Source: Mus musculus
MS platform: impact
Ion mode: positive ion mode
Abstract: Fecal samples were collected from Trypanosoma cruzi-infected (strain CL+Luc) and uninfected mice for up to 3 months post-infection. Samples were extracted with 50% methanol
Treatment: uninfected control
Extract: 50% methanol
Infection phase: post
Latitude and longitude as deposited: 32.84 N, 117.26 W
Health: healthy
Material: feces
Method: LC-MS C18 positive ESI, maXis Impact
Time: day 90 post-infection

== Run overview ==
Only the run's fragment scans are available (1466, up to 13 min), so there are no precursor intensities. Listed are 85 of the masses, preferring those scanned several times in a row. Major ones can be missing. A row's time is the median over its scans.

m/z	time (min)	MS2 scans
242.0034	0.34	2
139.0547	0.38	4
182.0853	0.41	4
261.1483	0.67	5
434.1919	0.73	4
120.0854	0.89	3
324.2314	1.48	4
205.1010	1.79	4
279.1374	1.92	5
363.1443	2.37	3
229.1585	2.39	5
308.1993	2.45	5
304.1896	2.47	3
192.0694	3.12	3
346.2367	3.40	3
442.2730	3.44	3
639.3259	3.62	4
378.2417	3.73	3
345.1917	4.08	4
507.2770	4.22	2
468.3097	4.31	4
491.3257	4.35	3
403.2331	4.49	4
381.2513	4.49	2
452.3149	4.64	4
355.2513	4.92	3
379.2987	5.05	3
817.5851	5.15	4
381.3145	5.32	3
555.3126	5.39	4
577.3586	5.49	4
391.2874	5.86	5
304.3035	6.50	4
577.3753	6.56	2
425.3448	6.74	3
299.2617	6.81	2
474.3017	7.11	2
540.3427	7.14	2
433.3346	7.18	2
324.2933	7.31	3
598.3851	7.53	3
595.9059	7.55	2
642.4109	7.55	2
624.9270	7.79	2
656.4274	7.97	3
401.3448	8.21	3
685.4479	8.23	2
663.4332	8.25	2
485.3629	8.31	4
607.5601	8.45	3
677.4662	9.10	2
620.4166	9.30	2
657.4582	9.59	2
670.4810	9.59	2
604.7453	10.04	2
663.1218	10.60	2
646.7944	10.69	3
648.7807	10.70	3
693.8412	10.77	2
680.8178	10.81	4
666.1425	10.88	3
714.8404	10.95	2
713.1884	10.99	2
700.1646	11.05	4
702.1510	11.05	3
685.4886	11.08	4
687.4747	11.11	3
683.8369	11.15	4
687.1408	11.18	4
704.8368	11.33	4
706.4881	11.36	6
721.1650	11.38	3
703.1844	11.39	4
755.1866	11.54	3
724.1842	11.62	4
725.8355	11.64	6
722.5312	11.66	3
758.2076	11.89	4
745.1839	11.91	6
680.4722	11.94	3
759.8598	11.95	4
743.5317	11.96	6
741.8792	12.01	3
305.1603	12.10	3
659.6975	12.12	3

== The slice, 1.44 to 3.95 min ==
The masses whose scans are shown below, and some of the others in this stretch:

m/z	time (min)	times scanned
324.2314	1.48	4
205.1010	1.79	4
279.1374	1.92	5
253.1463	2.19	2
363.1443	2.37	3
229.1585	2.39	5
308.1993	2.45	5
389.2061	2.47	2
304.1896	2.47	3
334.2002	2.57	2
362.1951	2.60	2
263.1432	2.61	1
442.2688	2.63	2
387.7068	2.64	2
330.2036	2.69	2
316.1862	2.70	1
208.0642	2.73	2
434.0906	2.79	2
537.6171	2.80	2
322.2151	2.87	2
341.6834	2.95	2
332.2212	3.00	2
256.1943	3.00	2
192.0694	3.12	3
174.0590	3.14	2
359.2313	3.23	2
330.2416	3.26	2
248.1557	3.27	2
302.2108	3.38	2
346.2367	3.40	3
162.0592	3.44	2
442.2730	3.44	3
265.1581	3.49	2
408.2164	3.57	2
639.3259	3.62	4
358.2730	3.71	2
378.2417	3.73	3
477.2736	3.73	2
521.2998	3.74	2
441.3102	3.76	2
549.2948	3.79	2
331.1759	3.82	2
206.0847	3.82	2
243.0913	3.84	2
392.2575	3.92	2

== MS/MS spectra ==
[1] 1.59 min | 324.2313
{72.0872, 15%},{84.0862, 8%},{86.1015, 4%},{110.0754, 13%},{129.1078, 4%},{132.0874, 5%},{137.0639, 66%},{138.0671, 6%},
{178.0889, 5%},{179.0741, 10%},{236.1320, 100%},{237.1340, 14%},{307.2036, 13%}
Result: Ion C17H30N3O3+, likely [M+H]+ of C17H29N3O3; structure open.

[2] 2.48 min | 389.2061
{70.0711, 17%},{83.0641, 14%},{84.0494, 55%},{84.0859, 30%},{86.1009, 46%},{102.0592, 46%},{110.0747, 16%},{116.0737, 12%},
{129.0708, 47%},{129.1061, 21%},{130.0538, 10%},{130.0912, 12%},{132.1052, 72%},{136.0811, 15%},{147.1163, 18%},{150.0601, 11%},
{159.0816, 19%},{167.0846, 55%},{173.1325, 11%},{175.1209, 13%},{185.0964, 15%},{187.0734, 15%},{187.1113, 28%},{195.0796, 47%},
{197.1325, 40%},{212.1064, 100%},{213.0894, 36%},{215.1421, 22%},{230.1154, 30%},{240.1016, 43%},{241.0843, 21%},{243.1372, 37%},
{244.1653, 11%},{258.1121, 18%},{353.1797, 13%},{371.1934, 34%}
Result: Ion C16H29N4O7+, likely [M+H]+ of C16H28N4O7; structure open.
Peak assignments:
- 129.0708 C10H9+
- 159.0816 C11H11O+
- 173.1325 C13H17+
- 175.1209 C6H15N4O2+
- 187.0734 C7H11N2O4+
- 195.0796 C9H11N2O3+
- 213.0894 C9H13N2O4+
- 215.1421 C10H19N2O3+
- 230.1154 C9H16N3O4+
- 241.0843 C10H13N2O5+
- 243.1372 C11H19N2O4+
- 244.1653 C11H22N3O3+
- 371.1934 C16H27N4O6+ (loss of H2O)
Structure candidates for C16H28N4O7 [M+H]+, most likely first:
- Gln-Glu-Ile, CCC(C)C(NC(=O)C(CCC(=O)O)NC(=O)C(N)CCC(N)=O)C(=O)O 0.07
- Gln-Glu-Leu, CC(C)CC(NC(=O)C(CCC(=O)O)NC(=O)C(N)CCC(N)=O)C(=O)O 0.05
- Glu-Gln-Leu, CC(C)CC(NC(=O)C(CCC(N)=O)NC(=O)C(N)CCC(=O)O)C(=O)O 0.03
- none of these 0.85

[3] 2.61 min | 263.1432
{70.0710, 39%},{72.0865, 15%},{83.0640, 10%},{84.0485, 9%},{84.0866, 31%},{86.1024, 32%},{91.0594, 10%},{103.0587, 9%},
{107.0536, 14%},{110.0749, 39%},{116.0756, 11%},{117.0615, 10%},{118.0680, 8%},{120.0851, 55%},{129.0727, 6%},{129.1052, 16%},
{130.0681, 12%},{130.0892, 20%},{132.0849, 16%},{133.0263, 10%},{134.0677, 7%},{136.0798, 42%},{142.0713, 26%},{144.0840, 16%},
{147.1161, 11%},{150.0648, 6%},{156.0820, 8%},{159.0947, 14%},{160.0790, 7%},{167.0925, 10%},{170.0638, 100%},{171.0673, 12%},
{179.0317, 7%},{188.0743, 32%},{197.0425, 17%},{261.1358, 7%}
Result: Ion formula probably C11H23N2O3S+. This spectrum alone may not be enough to confirm it.
Peak assignments:
- 91.0594 C4H11S+
- 103.0587 C5H11S+
- 107.0536 C4H11OS+
- 118.0680 C5H12NS+
- 120.0851 C5H14NS+
- 130.0681 C6H12NS+
- 132.0849 C6H14NS+
- 136.0798 C5H14NOS+
- 144.0840 C7H14NS+
- 160.0790 C7H14NOS+
- 170.0638 C8H12NOS+
- 188.0743 C8H14NO2S+ (loss of C3H9NO)

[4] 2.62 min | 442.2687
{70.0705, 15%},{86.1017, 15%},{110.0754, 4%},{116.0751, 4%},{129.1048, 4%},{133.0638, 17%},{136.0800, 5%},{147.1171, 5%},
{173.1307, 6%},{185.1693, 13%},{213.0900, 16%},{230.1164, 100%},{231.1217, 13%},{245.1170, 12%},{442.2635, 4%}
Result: Ion C20H36N5O6+, likely [M+H]+ of C20H35N5O6; structure open.
Peak assignments:
- 129.1048 C6H13N2O+
- 147.1171 C11H15+
- 173.1307 C8H17N2O2+
- 213.0900 C9H13N2O4+
- 230.1164 C9H16N3O4+
- 245.1170 C10H17N2O5+

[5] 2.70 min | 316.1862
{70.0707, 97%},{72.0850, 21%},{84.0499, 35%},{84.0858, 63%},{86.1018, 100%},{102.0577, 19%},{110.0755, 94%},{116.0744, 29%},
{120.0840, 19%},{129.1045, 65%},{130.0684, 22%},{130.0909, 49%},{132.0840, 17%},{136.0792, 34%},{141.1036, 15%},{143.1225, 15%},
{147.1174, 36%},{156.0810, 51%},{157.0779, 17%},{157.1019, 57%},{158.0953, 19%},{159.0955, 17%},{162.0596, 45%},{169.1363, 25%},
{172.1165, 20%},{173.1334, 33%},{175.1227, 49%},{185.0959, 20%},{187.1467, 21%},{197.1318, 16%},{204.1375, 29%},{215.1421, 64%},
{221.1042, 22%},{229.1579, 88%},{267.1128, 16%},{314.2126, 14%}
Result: Ion C14H26N3O5+, likely [M+H]+ of C14H25N3O5; structure open. Some main peaks are unassigned, so the spectrum may be mixed.

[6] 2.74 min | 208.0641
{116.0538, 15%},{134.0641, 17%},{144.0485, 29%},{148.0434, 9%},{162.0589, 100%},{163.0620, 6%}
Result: The ion is C7H14NO4S+.
Peak assignments:
- 116.0538 C5H10NS+ (loss of C2H4O4)
- 134.0641 C5H12NOS+ (loss of C2H2O3)
- 144.0485 C6H10NOS+ (loss of CH2O2 + H2O)
- 148.0434 C5H10NO2S+ (loss of C2H4O2)
- 162.0589 C6H12NO2S+ (loss of CH2O2)

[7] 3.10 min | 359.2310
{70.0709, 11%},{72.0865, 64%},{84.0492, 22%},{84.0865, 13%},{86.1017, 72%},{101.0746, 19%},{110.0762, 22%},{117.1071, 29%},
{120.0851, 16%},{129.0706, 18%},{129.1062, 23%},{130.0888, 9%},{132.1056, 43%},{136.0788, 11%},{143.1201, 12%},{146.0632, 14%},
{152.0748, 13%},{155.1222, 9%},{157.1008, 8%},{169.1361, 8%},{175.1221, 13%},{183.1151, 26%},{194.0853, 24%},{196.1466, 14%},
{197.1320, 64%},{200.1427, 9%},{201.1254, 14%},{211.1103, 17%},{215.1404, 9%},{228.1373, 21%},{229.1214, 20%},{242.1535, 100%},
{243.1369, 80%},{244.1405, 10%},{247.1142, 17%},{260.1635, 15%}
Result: Ion C16H31N4O5+, likely [M+H]+ of C16H30N4O5; structure open.
Peak assignments:
- 129.0706 C10H9+
- 130.0888 C6H12NO2+
- 143.1201 C7H15N2O+
- 169.1361 C9H17N2O+
- 183.1151 C9H15N2O2+
- 196.1466 C10H18N3O+
- 197.1320 C10H17N2O2+
- 201.1254 C9H17N2O3+
- 211.1103 C10H15N2O3+
- 215.1404 C10H19N2O3+
- 228.1373 C10H18N3O3+
- 229.1214 C10H17N2O4+
- 243.1369 C11H19N2O4+
- 260.1635 C11H22N3O4+ (loss of C5H9NO)
Structure candidates for C16H30N4O5 [M+H]+, most likely first:
- Val-Gln-Leu, CC(C)CC(NC(=O)C(CCC(N)=O)NC(=O)C(N)C(C)C)C(=O)O 0.13
- Val-Gln-Ile, CCC(C)C(NC(=O)C(CCC(N)=O)NC(=O)C(N)C(C)C)C(=O)O 0.06
- none of these 0.81

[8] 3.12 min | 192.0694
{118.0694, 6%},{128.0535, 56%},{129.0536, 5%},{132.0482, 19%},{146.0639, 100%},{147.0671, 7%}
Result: [M+H]+ of C7H13NO3S; best candidate, uncertain: N-acetyl-dl-methionine, CSCCC(NC(C)=O)C(=O)O.
Peak assignments:
- 118.0694 C5H12NS+ (loss of C2H2O3)
- 128.0535 C6H10NS+ (loss of CH2O2 + H2O)
- 132.0482 C5H10NOS+ (loss of C2H4O2)
- 146.0639 C6H12NOS+ (loss of CH2O2)
Structure candidates for C7H13NO3S [M+H]+, most likely first:
- N-acetyl-dl-methionine, CSCCC(NC(C)=O)C(=O)O 0.52
- CC(=O)CNC(CCS)C(=O)O 0.05
- none of these 0.43

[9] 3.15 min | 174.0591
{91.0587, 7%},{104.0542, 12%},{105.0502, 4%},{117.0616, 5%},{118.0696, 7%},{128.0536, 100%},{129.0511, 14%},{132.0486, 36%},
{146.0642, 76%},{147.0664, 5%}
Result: Elutes with scan 8, and together they fit one molecule, C7H13NO3S, as [M+H]+ there and [M+H-H2O]+ here. That would make the ion C7H12NO2S+.
Peak assignments:
- 91.0587 C4H11S+ (loss of C3HNO2)
- 104.0542 C4H10NS+ (loss of C3H2O2)
- 118.0696 C5H12NS+ (loss of C2O2)
- 128.0536 C6H10NS+ (loss of CH2O2)
- 132.0486 C5H10NOS+ (loss of C2H2O)
- 146.0642 C6H12NOS+ (loss of CO)
Structure candidates for C7H13NO3S [M+H-H2O]+, most likely first:
- N-acetyl-dl-methionine, CSCCC(NC(C)=O)C(=O)O 0.21
- none of these 0.79

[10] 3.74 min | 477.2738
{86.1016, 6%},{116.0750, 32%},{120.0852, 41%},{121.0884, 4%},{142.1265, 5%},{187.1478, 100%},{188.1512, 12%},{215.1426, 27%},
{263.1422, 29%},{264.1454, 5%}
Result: Ion formula probably C24H37N4O6+. A better scan would help confirm this.

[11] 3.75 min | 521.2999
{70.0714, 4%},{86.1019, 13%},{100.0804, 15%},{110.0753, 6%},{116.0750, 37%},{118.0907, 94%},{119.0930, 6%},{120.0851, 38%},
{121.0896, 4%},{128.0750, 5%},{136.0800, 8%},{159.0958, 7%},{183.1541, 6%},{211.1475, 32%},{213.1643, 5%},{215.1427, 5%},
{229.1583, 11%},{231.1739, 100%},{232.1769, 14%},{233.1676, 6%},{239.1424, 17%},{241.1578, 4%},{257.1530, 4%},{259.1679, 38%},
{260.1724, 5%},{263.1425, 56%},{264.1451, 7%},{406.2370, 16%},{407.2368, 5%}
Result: Ion C26H41N4O7+, likely [M+H]+ of C26H40N4O7; structure open. Class: Carboxylic acids and derivatives. A better scan would help confirm this.
Peak assignments:
- 211.1475 C11H19N2O2+
- 213.1643 C16H21+
- 215.1427 C10H19N2O3+
- 229.1583 C11H21N2O3+
- 231.1739 C11H23N2O3+
- 239.1424 C12H19N2O3+
- 241.1578 C12H21N2O3+
- 257.1530 C12H21N2O4+
- 259.1679 C12H23N2O4+
- 263.1425 C14H19N2O3+
- 406.2370 C21H32N3O5+
- 407.2368 C25H31N2O3+

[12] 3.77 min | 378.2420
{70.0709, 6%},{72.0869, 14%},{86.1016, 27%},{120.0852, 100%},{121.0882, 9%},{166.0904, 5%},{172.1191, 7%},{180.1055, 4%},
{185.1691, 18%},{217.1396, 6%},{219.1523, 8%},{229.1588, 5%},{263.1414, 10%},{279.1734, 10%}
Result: The ion is C20H32N3O4+. A better scan would help confirm this. Some main peaks are unassigned, so the spectrum may be mixed.

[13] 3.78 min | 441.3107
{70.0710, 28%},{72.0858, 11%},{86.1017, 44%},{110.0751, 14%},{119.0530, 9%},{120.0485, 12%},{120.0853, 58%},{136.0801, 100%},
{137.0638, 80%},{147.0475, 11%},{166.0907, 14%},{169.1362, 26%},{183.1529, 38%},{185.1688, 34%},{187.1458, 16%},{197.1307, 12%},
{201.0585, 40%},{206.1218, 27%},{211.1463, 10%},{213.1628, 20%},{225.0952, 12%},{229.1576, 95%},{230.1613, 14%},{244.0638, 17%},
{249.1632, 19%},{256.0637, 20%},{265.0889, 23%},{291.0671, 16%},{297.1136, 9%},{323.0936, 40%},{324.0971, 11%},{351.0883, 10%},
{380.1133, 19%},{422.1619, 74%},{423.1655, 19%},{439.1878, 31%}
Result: The ion is C22H41N4O5+. A better scan would help confirm this. Some main peaks are unassigned, so the spectrum may be mixed.

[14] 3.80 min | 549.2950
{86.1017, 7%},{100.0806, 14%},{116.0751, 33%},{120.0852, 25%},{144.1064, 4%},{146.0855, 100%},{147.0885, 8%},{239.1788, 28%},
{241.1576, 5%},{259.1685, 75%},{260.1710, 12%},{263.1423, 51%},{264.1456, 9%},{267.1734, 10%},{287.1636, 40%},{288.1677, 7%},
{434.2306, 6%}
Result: Ion formula probably C27H41N4O8+.
Peak assignments:
- 239.1788 C13H23N2O2+
- 241.1576 C12H21N2O3+
- 259.1685 C12H23N2O4+
- 263.1423 C14H19N2O3+
- 267.1734 C14H23N2O3+
- 287.1636 C13H23N2O5+
- 434.2306 C22H32N3O6+

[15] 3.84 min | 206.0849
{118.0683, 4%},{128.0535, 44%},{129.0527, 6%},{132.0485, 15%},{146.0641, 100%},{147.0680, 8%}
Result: Ion formula probably C11H12NO3+. Some main peaks are unassigned, so the spectrum may be mixed.

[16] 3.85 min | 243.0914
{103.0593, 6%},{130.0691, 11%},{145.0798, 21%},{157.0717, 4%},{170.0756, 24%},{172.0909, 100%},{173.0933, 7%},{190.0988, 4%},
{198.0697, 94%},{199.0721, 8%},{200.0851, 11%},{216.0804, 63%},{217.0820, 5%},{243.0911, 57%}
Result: Likely lumichrome, Cc1cc2nc3[nH]c(=O)[nH]c(=O)c3nc2cc1C (C12H10N4O2, [M+H]+).
Peak assignments:
- 198.0697 C11H8N3O+ (loss of CH3NO)
- 200.0851 C11H10N3O+ (loss of HNCO)
- 216.0804 C11H10N3O2+ (loss of HCN)
- 243.0911 C12H11N4O2+ precursor
Structure candidates for C12H10N4O2 [M+H]+, most likely first:
- lumichrome, Cc1cc2nc3[nH]c(=O)[nH]c(=O)c3nc2cc1C 0.89
- none of these 0.11

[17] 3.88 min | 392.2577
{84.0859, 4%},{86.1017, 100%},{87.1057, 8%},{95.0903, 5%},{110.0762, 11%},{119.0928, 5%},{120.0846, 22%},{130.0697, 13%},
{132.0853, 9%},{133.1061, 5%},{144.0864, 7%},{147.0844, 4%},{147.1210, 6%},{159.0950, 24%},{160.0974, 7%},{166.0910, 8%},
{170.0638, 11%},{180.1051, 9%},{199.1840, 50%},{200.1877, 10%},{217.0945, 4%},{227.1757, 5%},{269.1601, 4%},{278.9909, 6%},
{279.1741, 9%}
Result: Ion C21H34N3O4+, likely [M+H]+ of C21H33N3O4; structure open. Some main peaks are unassigned, so the spectrum may be mixed.

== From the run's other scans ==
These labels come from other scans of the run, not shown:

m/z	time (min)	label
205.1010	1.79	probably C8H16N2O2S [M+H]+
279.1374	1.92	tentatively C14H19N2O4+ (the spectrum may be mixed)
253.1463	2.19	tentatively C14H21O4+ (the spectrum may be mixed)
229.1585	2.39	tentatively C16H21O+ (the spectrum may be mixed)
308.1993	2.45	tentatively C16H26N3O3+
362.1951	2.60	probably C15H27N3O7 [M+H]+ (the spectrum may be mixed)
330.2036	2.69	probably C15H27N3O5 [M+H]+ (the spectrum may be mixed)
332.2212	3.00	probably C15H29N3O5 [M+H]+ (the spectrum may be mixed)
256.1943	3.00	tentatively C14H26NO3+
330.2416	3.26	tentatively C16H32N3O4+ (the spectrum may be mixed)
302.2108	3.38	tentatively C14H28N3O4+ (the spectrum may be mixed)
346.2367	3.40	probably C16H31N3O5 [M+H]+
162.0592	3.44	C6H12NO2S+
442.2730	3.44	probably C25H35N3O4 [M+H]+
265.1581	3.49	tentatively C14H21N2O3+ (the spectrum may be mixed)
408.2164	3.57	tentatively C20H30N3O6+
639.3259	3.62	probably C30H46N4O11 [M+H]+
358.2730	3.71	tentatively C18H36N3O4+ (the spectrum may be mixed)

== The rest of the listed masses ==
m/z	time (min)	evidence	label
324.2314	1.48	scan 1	probably C17H29N3O3 [M+H]+
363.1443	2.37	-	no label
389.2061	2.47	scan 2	probably C16H28N4O7 [M+H]+
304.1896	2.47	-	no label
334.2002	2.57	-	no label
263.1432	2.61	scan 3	tentatively C11H23N2O3S+
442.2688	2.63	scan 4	probably C20H35N5O6 [M+H]+
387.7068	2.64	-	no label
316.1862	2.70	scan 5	probably C14H25N3O5 [M+H]+ (the spectrum may be mixed)
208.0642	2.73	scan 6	C7H14NO4S+
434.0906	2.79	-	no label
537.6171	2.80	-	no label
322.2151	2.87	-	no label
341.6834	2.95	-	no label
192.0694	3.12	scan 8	tentatively N-acetyl-dl-methionine, C7H13NO3S [M+H]+
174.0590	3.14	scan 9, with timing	probably [M+H-H2O]+ of the molecule that gives 192.0694 (tentatively N-acetyl-dl-methionine)
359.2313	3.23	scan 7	probably C16H30N4O5 [M+H]+
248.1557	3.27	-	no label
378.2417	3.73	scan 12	probably C20H32N3O4+ (the spectrum may be mixed)
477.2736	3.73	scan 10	tentatively C24H37N4O6+
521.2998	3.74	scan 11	probably C26H40N4O7 [M+H]+
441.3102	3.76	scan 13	probably C22H41N4O5+ (the spectrum may be mixed)
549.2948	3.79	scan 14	tentatively C27H41N4O8+
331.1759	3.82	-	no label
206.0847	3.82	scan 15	tentatively C11H12NO3+ (the spectrum may be mixed)
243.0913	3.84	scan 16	likely lumichrome, C12H10N4O2 [M+H]+
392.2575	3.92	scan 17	probably C21H33N3O4 [M+H]+ (the spectrum may be mixed)

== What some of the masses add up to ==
- At 3.12 min, 2 masses probably come from one molecule, tentatively N-acetyl-dl-methionine (C7H13NO3S): 192.0694 [M+H]+ and 174.0590 [M+H-H2O]+.